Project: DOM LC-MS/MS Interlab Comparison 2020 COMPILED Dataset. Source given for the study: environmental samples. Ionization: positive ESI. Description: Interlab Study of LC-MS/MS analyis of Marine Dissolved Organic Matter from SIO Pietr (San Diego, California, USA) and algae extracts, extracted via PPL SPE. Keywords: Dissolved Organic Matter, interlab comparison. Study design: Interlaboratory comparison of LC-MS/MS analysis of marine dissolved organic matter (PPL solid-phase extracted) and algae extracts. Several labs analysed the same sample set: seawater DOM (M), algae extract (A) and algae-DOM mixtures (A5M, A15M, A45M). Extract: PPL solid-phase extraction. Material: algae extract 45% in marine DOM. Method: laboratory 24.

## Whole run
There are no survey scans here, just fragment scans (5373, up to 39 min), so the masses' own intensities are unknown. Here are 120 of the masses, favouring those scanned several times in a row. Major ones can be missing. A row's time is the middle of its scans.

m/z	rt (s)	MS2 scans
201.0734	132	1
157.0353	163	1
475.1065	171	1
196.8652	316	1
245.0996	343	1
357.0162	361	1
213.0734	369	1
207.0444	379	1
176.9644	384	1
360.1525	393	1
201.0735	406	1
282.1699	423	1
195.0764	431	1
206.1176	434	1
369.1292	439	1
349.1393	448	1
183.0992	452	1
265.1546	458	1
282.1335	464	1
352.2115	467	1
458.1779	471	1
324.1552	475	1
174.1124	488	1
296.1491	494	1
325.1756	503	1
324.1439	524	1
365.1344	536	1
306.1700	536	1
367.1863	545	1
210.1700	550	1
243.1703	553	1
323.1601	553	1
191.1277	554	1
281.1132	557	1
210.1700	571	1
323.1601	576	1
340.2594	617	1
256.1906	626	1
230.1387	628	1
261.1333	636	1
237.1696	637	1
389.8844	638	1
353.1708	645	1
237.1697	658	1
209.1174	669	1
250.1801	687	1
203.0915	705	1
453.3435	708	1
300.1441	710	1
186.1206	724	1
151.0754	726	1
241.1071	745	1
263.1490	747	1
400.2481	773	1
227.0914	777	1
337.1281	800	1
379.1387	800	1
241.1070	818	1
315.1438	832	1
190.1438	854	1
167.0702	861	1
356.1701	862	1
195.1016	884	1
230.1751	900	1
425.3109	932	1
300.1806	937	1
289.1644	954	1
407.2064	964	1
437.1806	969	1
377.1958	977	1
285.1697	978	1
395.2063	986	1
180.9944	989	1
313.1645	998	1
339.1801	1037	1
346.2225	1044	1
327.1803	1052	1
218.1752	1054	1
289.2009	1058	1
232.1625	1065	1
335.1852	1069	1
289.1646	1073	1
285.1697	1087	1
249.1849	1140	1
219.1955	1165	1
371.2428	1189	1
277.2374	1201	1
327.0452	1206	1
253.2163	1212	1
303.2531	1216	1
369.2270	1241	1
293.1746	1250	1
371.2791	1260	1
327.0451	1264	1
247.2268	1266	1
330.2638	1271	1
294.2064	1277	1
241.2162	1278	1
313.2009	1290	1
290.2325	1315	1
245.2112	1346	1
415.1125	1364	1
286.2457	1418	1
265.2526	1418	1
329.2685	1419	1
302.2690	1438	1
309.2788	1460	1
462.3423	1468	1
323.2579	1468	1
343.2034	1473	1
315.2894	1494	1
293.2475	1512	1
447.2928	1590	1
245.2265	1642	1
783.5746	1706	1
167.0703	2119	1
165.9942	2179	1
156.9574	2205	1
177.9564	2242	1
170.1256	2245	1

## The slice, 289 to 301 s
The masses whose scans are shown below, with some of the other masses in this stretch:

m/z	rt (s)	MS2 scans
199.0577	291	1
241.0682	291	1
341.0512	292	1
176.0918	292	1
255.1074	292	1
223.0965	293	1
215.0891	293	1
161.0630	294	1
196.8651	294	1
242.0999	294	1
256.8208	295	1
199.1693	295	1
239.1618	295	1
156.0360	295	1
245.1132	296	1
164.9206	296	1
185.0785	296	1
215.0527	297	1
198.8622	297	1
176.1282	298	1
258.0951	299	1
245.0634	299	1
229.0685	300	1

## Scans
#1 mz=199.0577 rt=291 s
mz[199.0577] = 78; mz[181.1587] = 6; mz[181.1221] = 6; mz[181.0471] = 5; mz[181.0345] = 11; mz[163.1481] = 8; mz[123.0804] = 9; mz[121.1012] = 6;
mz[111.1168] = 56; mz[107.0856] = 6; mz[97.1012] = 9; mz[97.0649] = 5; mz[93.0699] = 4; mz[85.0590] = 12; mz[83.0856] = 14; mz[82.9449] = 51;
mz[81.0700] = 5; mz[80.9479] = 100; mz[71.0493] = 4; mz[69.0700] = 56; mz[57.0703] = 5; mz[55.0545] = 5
Best ion formula, uncertain: C7H12NaO5+. Some main peaks are unassigned, so the spectrum may be mixed.

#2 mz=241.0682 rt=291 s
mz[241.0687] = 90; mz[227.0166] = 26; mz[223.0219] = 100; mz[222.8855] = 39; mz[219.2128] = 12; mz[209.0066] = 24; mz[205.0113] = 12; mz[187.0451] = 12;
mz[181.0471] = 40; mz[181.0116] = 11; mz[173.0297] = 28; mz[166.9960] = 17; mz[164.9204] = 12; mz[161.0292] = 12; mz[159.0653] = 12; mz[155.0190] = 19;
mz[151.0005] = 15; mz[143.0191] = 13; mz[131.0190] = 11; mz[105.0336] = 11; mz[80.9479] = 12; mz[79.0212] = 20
Mass differences fit C2H4O2 to 181.0471. Composition C9H14NaO6+; not identified further.

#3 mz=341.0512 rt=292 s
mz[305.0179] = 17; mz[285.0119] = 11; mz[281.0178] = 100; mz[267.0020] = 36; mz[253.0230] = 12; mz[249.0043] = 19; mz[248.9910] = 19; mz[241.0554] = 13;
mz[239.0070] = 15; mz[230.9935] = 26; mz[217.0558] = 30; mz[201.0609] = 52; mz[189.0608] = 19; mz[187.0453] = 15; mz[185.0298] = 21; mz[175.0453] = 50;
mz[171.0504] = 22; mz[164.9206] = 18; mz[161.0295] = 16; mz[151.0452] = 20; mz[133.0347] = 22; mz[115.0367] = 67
Fragments: 249.0043 C6H10NaO7S+, 217.0558 C5H13O9+, 201.0609 C5H13O8+, 185.0298 C4H9O8+, 171.0504 C4H11O7+, 115.0367 C3H8NaO3+. Best ion formula, uncertain: C9H18NaO10S+.

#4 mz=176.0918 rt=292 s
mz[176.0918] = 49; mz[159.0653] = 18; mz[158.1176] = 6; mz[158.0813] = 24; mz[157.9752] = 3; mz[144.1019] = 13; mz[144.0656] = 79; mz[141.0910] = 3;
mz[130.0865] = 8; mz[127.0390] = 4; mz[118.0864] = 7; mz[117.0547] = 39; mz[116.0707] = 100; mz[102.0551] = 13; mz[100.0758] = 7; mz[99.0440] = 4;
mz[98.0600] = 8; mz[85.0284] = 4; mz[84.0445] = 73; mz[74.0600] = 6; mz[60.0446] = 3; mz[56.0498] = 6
Mass differences fit NH3 to 159.0653, H2O to 158.0813, CH4O to 144.0656, C2H4O2 to 116.0707. Peaks explained: 144.0656 C6H10NO3+, 117.0547 C5H9O3+, 116.0707 C5H10NO2+, 84.0445 C4H6NO+. [M+H]+ of C7H13NO4; best candidate, uncertain: dimethyl 2-aminopentanedioate, COC(=O)CCC(N)C(=O)OC. (p = 0.51). Likely class: Carboxylic acids and derivatives.
Structure candidates for C7H13NO4 [M+H]+, most likely first:
  dimethyl 2-aminopentanedioate, COC(=O)CCC(N)C(=O)OC: 51%
  other: 49%

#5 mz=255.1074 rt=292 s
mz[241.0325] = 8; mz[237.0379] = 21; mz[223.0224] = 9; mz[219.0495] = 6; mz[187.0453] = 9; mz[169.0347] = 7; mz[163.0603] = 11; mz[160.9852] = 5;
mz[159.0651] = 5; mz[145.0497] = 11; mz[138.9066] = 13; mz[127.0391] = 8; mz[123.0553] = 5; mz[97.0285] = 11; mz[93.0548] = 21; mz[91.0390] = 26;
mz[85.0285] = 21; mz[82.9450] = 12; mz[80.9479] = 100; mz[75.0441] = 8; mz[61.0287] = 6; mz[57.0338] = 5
Mass differences fit C6H10O5 to 93.0548. C9H19O8+; most likely C9H18O8 as [M+H]+. No structure assigned.

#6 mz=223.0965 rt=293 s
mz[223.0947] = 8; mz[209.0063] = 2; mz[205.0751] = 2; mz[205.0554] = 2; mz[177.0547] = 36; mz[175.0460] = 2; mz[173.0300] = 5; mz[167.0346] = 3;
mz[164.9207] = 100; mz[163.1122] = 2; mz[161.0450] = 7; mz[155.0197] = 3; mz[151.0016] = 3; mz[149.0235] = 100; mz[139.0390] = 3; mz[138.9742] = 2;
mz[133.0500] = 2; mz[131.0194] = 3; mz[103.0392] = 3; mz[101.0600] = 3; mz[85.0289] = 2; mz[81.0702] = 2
Mass differences fit C2H6O to 177.0547. [M+H]+ of C12H14O4, probably Diethyl phthalate, CCOC(=O)c1ccccc1C(=O)OCC. (p = 0.78).
Structure candidates for C12H14O4 [M+H]+, most likely first:
  Diethyl phthalate, CCOC(=O)c1ccccc1C(=O)OCC: 78%
  other: 22%

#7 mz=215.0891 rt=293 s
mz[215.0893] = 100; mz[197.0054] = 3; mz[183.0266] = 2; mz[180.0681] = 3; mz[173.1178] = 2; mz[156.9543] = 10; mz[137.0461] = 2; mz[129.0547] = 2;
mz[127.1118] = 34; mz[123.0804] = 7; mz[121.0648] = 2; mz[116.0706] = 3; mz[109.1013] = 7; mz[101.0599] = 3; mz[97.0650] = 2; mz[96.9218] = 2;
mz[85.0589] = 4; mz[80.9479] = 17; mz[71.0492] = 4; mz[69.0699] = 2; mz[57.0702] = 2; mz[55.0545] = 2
Best ion formula, uncertain: C8H16NaO5+. The call may need more than this one scan. (p = 0.74)

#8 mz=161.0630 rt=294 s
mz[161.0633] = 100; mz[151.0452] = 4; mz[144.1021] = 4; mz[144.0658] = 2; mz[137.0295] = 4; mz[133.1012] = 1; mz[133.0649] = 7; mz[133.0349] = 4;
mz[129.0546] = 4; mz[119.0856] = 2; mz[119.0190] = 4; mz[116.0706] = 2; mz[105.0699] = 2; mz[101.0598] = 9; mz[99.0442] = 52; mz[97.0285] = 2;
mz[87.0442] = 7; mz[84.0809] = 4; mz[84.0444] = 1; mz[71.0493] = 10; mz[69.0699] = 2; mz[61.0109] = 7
Best ion formula, uncertain: C7H13O2S+. The call may need more than this one scan. (p = 0.70)

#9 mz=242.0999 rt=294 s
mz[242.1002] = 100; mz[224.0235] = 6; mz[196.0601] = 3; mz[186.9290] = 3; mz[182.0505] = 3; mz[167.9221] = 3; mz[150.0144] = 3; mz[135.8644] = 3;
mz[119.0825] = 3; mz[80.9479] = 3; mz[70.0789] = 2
Composition C9H17NNaO5+; not identified further. This ion alone may not settle the call.

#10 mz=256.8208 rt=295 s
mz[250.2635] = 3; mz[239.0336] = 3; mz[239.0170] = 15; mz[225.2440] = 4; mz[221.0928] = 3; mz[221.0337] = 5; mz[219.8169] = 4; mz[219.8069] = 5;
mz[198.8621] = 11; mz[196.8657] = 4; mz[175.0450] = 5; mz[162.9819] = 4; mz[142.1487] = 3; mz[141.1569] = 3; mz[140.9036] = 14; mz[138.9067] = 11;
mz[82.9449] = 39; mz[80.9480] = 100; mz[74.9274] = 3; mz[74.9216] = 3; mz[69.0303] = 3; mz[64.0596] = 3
Reads as inorganic or metal-containing ion. (p = 0.80)

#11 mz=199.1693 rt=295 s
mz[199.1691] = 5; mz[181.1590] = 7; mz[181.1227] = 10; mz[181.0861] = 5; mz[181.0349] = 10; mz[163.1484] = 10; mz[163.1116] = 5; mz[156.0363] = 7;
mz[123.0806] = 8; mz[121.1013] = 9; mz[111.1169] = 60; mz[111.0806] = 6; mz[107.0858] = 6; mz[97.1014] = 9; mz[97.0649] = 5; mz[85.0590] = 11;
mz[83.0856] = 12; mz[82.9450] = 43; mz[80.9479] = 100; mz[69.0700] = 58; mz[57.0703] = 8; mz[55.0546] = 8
Fragments: 111.1169 C8H15+, 69.0700 C5H9+. Composition C12H23O2+; not identified further.

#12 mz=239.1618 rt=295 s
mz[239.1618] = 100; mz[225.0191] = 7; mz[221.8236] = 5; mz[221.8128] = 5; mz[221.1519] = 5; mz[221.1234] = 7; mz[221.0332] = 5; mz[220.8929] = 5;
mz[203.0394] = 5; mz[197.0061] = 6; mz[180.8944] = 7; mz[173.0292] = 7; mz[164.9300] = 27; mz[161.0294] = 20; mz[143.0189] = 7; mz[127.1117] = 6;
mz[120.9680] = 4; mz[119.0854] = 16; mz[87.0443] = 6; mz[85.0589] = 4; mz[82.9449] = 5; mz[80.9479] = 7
Mass differences fit H2O to 221.1519. Best ion formula, uncertain: C12H24NaO3+. This ion alone may not settle the call.

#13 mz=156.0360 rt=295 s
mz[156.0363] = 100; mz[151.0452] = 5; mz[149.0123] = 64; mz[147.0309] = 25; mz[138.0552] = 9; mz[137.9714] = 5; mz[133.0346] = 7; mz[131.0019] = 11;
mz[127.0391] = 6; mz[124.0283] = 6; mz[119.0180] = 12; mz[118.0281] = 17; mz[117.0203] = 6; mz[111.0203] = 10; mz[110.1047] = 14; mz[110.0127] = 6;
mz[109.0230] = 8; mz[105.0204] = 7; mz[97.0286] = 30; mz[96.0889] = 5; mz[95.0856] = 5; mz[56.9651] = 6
Unassigned.

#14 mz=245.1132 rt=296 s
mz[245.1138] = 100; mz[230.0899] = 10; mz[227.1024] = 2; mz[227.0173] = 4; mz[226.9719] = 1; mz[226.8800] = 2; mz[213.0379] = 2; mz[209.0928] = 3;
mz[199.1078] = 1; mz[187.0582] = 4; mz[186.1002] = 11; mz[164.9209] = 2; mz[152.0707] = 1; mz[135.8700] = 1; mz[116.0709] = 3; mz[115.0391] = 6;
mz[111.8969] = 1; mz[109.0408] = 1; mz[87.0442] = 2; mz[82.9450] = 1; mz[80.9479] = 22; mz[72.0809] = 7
Mass differences fit 2 H2O to 209.0928, C5H7NO3 to 116.0709. Composition C10H17N2O5+; not identified further. (p = 0.99) Likely class: Carboxylic acids and derivatives.

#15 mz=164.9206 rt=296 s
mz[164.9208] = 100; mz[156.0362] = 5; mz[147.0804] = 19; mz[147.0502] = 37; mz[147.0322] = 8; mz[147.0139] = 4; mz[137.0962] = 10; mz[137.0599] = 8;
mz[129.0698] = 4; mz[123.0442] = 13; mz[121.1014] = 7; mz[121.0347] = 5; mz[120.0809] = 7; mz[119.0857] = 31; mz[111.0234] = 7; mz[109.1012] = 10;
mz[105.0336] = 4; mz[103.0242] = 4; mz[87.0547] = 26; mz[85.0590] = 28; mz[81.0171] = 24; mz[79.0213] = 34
Unknown.

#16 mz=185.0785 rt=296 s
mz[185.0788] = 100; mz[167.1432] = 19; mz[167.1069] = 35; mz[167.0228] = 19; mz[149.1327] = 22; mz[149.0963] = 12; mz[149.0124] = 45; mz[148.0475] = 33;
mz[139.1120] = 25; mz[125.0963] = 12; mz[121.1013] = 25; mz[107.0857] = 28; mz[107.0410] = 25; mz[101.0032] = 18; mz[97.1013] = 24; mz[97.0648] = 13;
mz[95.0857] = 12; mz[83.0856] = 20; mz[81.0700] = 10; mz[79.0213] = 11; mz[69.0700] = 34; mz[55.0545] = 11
Fragments: 83.0856 C6H11+, 69.0700 C5H9+. Best ion formula, uncertain: C7H14NaO4+.

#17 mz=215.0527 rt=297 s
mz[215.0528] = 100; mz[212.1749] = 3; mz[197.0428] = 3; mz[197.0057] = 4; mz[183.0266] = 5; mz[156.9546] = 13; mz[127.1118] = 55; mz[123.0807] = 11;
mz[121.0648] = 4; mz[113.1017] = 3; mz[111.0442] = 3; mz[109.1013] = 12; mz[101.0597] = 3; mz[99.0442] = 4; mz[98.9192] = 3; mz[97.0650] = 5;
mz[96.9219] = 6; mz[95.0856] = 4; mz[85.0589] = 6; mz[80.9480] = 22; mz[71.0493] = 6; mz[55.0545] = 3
Fragment formulas: 197.0428 C7H10NaO5+, 183.0266 C6H8NaO5+, 101.0597 C5H9O2+, 99.0442 C5H7O2+, 97.0650 C6H9O+, 71.0493 C4H7O+. Best ion formula, uncertain: C7H12NaO6+.

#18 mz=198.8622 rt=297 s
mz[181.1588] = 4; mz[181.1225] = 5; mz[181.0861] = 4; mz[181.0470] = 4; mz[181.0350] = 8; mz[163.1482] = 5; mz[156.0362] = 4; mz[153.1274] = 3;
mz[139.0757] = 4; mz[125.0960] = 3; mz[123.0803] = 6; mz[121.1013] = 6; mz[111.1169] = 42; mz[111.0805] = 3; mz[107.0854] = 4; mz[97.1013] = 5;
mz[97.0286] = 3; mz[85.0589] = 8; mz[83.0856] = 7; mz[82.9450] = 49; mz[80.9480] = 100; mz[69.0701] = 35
No confident match or formula.

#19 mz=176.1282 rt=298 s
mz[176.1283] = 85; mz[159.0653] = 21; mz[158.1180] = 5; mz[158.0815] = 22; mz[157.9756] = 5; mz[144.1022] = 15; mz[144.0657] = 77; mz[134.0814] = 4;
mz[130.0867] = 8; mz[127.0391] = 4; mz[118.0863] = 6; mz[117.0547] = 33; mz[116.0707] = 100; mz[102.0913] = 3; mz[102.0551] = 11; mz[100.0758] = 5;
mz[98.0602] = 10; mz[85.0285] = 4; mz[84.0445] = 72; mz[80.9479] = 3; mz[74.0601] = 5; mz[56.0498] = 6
Mass differences fit CH4O to 144.1022, C3H9N to 117.0547. C8H18NO3+; most likely C8H17NO3 as [M+H]+. No structure assigned. (p = 0.88)

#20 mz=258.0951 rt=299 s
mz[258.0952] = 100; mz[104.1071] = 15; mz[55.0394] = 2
Tentatively Methyl 2-acetamido-2-deoxy-glucopyranoside, COC1OC(CO)C(O)C(O)C1NC(C)=O or a related isomer (C9H17NO6, [M+Na]+). (p = 0.56) Likely class: Organooxygen compounds. This ion alone may not settle the call.

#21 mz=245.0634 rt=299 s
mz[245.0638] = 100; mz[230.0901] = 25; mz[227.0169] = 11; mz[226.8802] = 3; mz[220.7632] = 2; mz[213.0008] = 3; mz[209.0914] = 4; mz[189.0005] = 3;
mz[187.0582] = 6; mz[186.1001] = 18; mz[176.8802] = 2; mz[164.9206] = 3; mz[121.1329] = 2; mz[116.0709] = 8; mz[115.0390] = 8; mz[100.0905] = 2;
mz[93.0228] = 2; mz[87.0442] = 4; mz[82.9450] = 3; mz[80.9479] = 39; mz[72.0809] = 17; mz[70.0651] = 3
Fragments with one fitting formula: 115.0390 C5H7O3+, 87.0442 C4H7O2+, 70.0651 C4H8N+.

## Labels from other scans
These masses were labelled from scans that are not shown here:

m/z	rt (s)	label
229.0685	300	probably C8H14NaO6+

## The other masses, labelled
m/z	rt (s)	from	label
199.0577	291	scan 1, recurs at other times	tentatively C7H12NaO5+ (the spectrum may be mixed) (perhaps background, or a peak's tail)
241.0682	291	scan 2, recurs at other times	probably C9H14NaO6+ (perhaps background, or a peak's tail)
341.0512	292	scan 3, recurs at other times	tentatively C9H18NaO10S+ (perhaps background, or a peak's tail)
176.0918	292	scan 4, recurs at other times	tentatively dimethyl 2-aminopentanedioate, C7H13NO4 [M+H]+ (perhaps background, or a peak's tail)
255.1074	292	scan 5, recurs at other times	probably C9H18O8 [M+H]+ (perhaps background, or a peak's tail)
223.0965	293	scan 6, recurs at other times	likely Diethyl phthalate, C12H14O4 [M+H]+, usually a lab contaminant (perhaps background, or a peak's tail)
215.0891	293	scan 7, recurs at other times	tentatively C8H16NaO5+ (perhaps background, or a peak's tail)
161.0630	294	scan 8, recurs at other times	tentatively C7H13O2S+ (perhaps background, or a peak's tail)
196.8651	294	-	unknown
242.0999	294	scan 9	probably C9H17NNaO5+
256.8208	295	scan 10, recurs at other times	probably an inorganic or metal-containing ion (perhaps background, or a peak's tail)
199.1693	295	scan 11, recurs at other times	probably C12H23O2+ (perhaps background, or a peak's tail)
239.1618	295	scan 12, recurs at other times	tentatively C12H24NaO3+ (perhaps background, or a peak's tail)
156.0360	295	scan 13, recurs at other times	unknown (perhaps background, or a peak's tail)
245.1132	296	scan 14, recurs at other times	C10H17N2O5+ (perhaps background, or a peak's tail)
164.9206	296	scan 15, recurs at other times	unknown (perhaps background, or a peak's tail)
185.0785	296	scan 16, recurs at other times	tentatively C7H14NaO4+ (perhaps background, or a peak's tail)
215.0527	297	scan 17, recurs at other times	tentatively C7H12NaO6+ (perhaps background, or a peak's tail)
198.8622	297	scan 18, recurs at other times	unknown (perhaps background, or a peak's tail)
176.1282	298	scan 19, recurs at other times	probably C8H17NO3 [M+H]+ (perhaps background, or a peak's tail)
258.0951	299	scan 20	tentatively Methyl 2-acetamido-2-deoxy-glucopyranoside or an isomer, C9H17NO6 [M+Na]+
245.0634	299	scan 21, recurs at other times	unknown (perhaps background, or a peak's tail)